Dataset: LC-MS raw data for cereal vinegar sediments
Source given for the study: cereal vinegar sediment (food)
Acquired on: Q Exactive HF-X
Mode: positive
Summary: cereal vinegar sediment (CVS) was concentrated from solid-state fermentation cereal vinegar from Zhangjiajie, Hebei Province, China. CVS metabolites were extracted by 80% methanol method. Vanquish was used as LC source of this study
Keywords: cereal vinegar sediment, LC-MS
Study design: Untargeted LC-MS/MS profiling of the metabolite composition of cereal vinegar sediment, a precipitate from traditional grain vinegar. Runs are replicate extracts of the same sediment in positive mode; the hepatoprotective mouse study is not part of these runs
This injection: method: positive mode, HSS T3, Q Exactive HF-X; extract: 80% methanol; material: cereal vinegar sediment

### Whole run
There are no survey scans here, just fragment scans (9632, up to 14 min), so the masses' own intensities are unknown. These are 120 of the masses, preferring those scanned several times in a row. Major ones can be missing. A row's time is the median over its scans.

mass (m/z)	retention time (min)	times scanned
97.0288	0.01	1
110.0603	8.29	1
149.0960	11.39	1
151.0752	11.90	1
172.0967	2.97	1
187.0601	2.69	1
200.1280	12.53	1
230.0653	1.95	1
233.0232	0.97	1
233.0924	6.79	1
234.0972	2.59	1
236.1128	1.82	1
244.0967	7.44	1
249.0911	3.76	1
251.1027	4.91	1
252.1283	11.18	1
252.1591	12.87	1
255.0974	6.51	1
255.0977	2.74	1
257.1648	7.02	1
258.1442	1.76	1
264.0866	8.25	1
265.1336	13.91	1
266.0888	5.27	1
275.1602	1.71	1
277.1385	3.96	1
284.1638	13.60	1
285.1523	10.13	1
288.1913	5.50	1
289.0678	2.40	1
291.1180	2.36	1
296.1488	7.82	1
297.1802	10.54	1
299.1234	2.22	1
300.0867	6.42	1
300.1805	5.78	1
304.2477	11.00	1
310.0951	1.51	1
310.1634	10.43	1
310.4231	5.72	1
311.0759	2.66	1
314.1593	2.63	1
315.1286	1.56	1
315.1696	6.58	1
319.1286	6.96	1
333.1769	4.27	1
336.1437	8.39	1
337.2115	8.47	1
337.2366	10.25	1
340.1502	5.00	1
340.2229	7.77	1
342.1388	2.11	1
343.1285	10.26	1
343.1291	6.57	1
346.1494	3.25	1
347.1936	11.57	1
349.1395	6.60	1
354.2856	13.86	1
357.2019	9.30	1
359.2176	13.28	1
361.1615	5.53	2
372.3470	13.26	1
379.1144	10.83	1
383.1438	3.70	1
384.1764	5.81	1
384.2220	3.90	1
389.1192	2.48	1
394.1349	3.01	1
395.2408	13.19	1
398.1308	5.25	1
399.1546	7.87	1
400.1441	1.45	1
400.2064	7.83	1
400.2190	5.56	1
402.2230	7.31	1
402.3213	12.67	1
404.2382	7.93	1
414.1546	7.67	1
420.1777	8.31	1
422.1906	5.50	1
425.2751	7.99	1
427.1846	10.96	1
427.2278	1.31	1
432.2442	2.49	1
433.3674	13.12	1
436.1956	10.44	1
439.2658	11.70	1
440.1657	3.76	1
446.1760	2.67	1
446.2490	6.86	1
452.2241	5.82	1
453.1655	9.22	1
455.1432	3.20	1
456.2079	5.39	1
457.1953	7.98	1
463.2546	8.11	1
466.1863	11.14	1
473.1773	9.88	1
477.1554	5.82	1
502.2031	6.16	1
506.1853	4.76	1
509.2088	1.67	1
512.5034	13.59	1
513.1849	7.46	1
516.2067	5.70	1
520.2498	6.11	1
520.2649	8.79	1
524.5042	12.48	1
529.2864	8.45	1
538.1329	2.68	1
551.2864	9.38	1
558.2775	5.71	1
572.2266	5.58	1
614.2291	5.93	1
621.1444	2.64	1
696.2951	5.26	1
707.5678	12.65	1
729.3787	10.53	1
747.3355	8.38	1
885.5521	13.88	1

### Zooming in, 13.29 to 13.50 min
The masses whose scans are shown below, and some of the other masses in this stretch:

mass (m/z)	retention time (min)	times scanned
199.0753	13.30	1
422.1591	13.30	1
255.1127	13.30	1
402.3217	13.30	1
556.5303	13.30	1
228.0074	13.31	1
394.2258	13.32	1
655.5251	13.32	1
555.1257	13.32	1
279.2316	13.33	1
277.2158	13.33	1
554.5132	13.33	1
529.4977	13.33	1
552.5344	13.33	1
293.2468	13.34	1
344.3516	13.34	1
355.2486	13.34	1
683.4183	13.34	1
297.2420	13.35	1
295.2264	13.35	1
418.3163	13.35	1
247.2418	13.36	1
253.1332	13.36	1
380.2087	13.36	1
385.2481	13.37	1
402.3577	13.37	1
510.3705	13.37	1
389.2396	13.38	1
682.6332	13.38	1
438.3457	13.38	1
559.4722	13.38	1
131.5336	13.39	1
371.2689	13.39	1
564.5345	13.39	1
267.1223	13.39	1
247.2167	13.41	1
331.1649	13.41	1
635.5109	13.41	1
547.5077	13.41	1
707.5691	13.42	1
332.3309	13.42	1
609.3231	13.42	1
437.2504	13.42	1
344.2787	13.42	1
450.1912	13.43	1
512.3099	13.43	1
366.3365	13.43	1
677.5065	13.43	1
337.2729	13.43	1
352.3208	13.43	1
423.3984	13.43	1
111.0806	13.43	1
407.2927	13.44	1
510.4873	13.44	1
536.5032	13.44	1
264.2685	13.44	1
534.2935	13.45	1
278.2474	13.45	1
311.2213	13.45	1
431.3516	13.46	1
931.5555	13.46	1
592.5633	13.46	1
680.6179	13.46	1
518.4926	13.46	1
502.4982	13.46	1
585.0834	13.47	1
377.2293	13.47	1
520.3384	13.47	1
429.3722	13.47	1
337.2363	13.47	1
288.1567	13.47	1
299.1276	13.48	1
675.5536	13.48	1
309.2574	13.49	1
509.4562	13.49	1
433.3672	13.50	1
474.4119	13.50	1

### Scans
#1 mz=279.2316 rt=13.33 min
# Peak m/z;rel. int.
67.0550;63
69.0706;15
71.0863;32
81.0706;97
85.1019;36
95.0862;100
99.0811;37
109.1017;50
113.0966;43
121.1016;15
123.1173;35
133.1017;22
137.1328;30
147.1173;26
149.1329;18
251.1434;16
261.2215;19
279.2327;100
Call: Ion formula C18H31O2+; adduct and structure open. Class: Fatty Acyls.

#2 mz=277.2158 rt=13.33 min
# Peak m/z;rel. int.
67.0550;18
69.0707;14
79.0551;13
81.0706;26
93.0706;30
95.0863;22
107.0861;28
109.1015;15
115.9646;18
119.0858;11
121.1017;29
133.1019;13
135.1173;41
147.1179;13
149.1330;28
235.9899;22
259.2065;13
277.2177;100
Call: Ion formula C18H29O2+; adduct and structure open.

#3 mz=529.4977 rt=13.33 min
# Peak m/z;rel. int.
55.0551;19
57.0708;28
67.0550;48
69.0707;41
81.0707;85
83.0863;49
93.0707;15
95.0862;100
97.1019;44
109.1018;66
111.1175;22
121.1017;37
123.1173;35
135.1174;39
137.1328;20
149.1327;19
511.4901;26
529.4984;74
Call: Ion formula C36H65O2+; adduct and structure open. Class: Fatty Acyls.

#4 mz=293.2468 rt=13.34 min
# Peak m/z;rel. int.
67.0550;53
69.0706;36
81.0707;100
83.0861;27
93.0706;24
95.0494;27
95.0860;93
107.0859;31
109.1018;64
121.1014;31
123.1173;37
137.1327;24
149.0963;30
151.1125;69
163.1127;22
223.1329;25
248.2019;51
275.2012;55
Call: Ion formula C19H33O2+; adduct and structure open. Class: Fatty Acyls.

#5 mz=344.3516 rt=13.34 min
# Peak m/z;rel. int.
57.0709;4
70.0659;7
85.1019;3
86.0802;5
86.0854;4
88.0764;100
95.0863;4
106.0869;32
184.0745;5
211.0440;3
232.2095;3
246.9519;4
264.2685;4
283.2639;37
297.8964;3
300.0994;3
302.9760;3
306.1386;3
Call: Ion formula C21H46NO2+; adduct and structure open.

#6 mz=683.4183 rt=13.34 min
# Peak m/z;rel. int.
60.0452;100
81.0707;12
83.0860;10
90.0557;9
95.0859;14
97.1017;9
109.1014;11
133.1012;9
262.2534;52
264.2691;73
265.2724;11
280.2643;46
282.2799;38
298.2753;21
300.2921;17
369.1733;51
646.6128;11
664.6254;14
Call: By mass alone: 109.1014 C8H13+, 97.1017 C7H13+, 95.0859 C7H11+, 83.0860 C6H11+, 81.0707 C6H9+. No formula scored well. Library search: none.

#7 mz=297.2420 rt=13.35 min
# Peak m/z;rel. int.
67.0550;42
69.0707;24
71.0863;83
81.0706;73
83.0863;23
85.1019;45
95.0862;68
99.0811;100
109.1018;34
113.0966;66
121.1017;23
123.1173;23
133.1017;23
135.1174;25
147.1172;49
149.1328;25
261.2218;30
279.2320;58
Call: Ion formula C18H33O3+; adduct and structure open.

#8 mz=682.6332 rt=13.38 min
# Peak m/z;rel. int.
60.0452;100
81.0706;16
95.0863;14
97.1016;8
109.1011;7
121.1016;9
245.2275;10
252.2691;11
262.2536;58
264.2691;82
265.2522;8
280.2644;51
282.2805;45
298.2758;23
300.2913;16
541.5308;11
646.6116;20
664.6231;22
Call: C42H84NO5+; most likely C42H83NO5 as [M+H]+. No structure assigned. Class: Sphingolipids.

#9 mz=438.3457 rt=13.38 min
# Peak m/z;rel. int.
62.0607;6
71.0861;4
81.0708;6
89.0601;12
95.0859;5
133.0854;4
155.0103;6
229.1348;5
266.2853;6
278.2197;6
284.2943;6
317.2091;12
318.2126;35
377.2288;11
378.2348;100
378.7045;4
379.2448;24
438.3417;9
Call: By mass alone: 95.0859 C7H11+, 89.0601 C4H9O2+, 81.0708 C6H9+, 62.0607 C2H8NO+. No formula scored well. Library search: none.

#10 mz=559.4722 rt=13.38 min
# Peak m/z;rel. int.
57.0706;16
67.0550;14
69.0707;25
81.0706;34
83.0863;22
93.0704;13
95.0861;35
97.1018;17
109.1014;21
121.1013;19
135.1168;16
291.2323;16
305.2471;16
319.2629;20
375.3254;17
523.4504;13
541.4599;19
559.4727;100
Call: Ion formula C36H63O4+; adduct and structure open.

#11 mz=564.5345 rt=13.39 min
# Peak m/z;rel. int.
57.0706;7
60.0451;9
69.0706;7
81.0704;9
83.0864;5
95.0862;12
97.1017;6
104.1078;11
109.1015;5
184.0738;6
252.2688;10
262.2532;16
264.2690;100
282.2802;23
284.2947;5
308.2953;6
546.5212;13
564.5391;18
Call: Lipid: Cer 18:1;O2/18:1 (C36H69NO3, [M+H]+). Double-bond positions are not determined.

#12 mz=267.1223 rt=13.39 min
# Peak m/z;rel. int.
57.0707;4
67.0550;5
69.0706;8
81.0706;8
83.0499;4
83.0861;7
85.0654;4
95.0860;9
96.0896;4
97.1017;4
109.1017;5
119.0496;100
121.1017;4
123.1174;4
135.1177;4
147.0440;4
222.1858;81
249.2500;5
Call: C14H19O5+; most likely C14H18O5 as [M+H]+. No structure assigned. Class: Benzene and substituted derivatives.

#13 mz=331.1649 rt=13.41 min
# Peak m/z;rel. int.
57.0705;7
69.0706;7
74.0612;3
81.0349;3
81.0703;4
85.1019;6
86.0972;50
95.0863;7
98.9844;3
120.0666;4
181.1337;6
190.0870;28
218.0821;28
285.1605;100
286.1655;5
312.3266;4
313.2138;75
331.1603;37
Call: Ion formula C18H23N2O4+; adduct and structure open.

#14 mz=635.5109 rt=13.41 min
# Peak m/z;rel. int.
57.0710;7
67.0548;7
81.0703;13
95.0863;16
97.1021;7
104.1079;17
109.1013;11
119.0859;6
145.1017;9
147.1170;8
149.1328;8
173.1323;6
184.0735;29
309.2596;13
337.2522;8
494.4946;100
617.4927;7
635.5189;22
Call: Neutral losses: C2H8NO4P to 494.4946. Tentative composition C34H72N2O6P+.

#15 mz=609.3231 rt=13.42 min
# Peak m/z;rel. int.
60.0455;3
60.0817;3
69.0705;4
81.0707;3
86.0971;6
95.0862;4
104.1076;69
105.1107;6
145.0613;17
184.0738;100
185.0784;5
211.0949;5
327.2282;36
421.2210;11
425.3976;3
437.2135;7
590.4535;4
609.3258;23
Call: By mass alone: 145.0613 C5H9N2O3+, 104.1076 C5H14NO+, 86.0971 C5H12N+. Ranked ion formulas (unconfirmed): C26H46N6NaO9+ 0.10. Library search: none.

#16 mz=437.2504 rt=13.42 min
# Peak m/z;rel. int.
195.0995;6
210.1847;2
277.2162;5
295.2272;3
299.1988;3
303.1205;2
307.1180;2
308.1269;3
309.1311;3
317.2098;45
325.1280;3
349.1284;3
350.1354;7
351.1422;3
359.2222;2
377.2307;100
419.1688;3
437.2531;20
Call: C22H38NaO7+; most likely C22H38O7 as [M+Na]+. No structure assigned.

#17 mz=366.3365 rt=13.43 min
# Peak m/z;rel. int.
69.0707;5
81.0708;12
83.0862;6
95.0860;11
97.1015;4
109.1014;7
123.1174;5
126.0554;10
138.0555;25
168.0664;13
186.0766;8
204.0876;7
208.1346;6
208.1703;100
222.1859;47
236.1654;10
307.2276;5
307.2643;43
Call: Ion formula C23H44NO2+; adduct and structure open.

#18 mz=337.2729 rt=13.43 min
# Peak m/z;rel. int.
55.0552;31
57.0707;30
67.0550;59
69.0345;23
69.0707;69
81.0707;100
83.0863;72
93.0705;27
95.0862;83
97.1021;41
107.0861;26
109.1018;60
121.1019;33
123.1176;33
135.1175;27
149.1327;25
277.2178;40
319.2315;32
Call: Ion formula C21H37O3+; adduct and structure open. May be an in-source fragment.

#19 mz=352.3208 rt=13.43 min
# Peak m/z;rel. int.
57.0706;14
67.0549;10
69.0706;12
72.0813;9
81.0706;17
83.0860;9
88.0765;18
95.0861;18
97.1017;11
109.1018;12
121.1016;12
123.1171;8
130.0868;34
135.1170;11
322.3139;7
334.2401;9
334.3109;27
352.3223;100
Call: Ion formula C22H42NO2+; adduct and structure open.

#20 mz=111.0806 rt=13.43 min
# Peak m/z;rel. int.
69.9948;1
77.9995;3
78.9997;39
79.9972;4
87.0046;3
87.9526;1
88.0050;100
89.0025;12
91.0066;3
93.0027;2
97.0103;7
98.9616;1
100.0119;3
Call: Tentative composition C7H11O+. The call may need more than this one scan. Much of the strong signal is not assigned to this ion.

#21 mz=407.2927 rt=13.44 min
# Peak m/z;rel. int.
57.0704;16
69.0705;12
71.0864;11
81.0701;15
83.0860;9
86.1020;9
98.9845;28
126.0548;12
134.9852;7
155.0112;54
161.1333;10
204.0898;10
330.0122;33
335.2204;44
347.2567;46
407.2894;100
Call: By mass alone: 161.1333 C12H17+, 81.0701 C6H9+, 71.0864 C5H11+, 69.0705 C5H9+, 57.0704 C4H9+. No formula scored well. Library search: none.

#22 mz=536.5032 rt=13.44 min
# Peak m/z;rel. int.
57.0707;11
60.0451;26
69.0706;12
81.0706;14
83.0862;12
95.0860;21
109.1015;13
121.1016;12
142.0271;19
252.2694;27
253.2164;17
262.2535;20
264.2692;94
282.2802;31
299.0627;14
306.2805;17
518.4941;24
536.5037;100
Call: Lipid: Cer 18:1;O2/16:1 (C34H65NO3, [M+H]+).

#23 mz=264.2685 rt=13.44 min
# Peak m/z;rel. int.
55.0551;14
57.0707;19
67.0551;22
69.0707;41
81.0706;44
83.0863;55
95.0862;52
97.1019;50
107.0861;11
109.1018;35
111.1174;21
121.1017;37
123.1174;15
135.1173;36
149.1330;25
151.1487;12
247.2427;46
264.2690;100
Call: Ion formula C18H34N+; adduct and structure open. May be an in-source fragment.

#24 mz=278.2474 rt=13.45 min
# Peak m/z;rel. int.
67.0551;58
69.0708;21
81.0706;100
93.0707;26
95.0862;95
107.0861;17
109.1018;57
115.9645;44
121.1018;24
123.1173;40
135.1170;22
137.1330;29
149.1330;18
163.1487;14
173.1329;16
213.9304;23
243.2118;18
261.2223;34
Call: Ion formula C18H32NO+; adduct and structure open.

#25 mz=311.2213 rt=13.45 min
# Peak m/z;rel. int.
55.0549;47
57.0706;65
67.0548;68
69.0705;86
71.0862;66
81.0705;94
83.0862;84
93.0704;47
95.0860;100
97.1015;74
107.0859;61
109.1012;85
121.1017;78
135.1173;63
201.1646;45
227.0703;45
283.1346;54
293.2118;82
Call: Ion formula C18H31O4+; adduct and structure open.

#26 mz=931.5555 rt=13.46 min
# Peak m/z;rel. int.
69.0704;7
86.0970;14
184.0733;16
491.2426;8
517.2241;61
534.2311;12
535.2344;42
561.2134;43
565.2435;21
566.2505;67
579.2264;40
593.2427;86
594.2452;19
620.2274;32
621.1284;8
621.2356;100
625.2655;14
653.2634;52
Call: Tentative composition C56H75N4O8+.
Chance of each structure for C56H74N4O8 [M+H]+:
- C=CC1=C(C)C2=NC1=CC1=NC(=C(CC)C1=CO)C=C1N=C3C(=C1C)C(=O)OC(OC)(C(=O)OC)C3=C1NC(=C2)C(C)C1CCC(=O)OCC=C(C)CCCC(C)CCCC(C)CCCC(C)C: 0.16
- C=CC1=C(C)C2=NC1=CC1=NC(=C(CC)C1=CO)C=C1N=C(C(C(=O)OC)=C1C)C(C(=O)C(=O)OC)=C1NC(=C2)C(C)C1CCC(=O)OCC=C(C)CCCC(C)CCCC(C)CCCC(C)C: 0.13
- none of these: 0.71

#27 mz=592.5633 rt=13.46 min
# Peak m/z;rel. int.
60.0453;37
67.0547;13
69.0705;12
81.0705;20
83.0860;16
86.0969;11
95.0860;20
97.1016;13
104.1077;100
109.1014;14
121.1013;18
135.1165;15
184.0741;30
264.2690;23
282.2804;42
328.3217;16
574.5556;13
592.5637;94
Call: Neutral losses: H2O to 574.5556. By mass alone: 121.1013 C9H13+, 104.1077 C5H14NO+, 95.0860 C7H11+, 83.0860 C6H11+, 81.0705 C6H9+. No formula scored well. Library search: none.

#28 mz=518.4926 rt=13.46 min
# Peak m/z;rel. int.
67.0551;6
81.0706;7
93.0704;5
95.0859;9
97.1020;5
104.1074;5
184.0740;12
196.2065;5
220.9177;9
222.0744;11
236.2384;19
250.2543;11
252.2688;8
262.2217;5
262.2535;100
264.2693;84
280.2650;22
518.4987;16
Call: Appears at about the same time as scan 22, and together they fit one molecule, C34H65NO3, as [M+H]+ there and [M+H-H2O]+ here. The ion is then C34H64NO2+.

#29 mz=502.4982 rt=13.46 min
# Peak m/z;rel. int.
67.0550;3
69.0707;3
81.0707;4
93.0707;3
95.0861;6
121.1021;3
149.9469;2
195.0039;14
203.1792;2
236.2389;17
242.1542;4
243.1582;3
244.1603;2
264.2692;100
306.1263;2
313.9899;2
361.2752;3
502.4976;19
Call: Tentative composition C34H64NO+.
Chance of each structure for C34H63NO [M+H]+:
- N-[(Z)-hexadec-9-enyl]octadeca-9,12-dienamide, CCCCCC=CCC=CCCCCCCCC(=O)NCCCCCCCCC=CCCCCCC: 0.14
- N-[(9Z,12Z)-octadeca-9,12-dienyl]hexadec-9-enamide, CCCCCC=CCC=CCCCCCCCCNC(=O)CCCCCCCC=CCCCCCC: 0.09
- none of these: 0.77

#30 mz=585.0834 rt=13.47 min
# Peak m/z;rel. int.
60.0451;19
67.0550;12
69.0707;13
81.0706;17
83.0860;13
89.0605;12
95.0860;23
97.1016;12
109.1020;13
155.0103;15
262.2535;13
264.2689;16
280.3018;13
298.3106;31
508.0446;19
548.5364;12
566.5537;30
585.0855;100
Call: By mass alone: 95.0860 C7H11+, 83.0860 C6H11+, 81.0706 C6H9+, 69.0707 C5H9+, 60.0451 C2H6NO+. No formula scored well. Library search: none.

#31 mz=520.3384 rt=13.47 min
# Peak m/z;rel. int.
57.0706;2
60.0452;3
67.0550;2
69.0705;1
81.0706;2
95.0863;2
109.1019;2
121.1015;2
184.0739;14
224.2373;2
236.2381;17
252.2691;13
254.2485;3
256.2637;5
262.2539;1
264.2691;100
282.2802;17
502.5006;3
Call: Ranked ion formulas (unconfirmed): C26H51NO7P+ 0.23. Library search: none.

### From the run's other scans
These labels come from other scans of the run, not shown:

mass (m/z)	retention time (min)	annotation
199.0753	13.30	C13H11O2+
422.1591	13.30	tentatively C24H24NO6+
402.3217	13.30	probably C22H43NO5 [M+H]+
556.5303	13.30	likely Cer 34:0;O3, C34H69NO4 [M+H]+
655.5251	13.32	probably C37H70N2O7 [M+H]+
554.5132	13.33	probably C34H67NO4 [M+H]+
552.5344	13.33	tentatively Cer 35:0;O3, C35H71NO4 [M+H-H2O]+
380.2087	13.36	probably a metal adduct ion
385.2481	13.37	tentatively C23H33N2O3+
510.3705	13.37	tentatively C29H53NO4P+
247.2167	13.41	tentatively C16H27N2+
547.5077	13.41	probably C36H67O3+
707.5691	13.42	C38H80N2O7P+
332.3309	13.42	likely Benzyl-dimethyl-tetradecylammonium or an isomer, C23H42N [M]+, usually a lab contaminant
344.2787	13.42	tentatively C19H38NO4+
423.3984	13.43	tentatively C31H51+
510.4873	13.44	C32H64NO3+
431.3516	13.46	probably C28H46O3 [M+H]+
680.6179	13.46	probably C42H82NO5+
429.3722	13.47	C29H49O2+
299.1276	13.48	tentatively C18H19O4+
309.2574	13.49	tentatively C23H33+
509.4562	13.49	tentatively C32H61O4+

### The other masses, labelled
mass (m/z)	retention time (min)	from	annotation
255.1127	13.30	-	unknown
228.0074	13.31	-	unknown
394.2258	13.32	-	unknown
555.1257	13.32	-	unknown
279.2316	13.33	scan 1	C18H31O2+
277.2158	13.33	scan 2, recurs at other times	C18H29O2+ (perhaps background, or a peak's tail)
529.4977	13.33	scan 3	C36H65O2+
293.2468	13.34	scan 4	C19H33O2+
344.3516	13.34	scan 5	C21H46NO2+
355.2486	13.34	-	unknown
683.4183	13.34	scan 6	unknown
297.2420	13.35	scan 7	C18H33O3+
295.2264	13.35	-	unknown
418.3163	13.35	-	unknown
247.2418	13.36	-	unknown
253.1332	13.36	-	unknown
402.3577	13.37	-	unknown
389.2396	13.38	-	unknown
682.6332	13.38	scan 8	probably C42H83NO5 [M+H]+
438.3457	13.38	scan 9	unknown
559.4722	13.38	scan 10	C36H63O4+
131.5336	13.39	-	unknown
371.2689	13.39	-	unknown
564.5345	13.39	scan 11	Cer 18:1;O2/18:1, C36H69NO3 [M+H]+
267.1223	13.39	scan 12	probably C14H18O5 [M+H]+
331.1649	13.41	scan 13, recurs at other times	C18H23N2O4+ (perhaps background, or a peak's tail)
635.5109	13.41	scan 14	tentatively C34H72N2O6P+
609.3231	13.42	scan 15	unknown
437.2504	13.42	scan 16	probably C22H38O7 [M+Na]+
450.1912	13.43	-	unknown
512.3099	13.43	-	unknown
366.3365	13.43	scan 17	C23H44NO2+
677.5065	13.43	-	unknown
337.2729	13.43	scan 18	C21H37O3+
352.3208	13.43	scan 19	C22H42NO2+
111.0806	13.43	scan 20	tentatively C7H11O+ (the spectrum may be mixed)
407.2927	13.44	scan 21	unknown
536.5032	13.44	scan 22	Cer 18:1;O2/16:1, C34H65NO3 [M+H]+
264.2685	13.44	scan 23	C18H34N+
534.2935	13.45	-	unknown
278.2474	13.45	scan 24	C18H32NO+
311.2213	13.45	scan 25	C18H31O4+
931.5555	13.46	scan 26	tentatively C56H75N4O8+
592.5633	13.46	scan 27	unknown
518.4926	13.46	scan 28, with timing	probably [M+H-H2O]+ of the molecule that gives 536.5032 (Cer 18:1;O2/16:1)
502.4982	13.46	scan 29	tentatively C34H64NO+
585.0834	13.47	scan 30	unknown
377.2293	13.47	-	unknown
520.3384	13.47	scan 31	unknown
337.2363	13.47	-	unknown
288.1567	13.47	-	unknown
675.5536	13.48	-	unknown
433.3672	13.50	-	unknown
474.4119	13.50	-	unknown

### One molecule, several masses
- At 13.44 min, 2 masses probably come from one molecule, Cer 18:1;O2/16:1 (C34H65NO3): 536.5032 [M+H]+ and 518.4926 [M+H-H2O]+.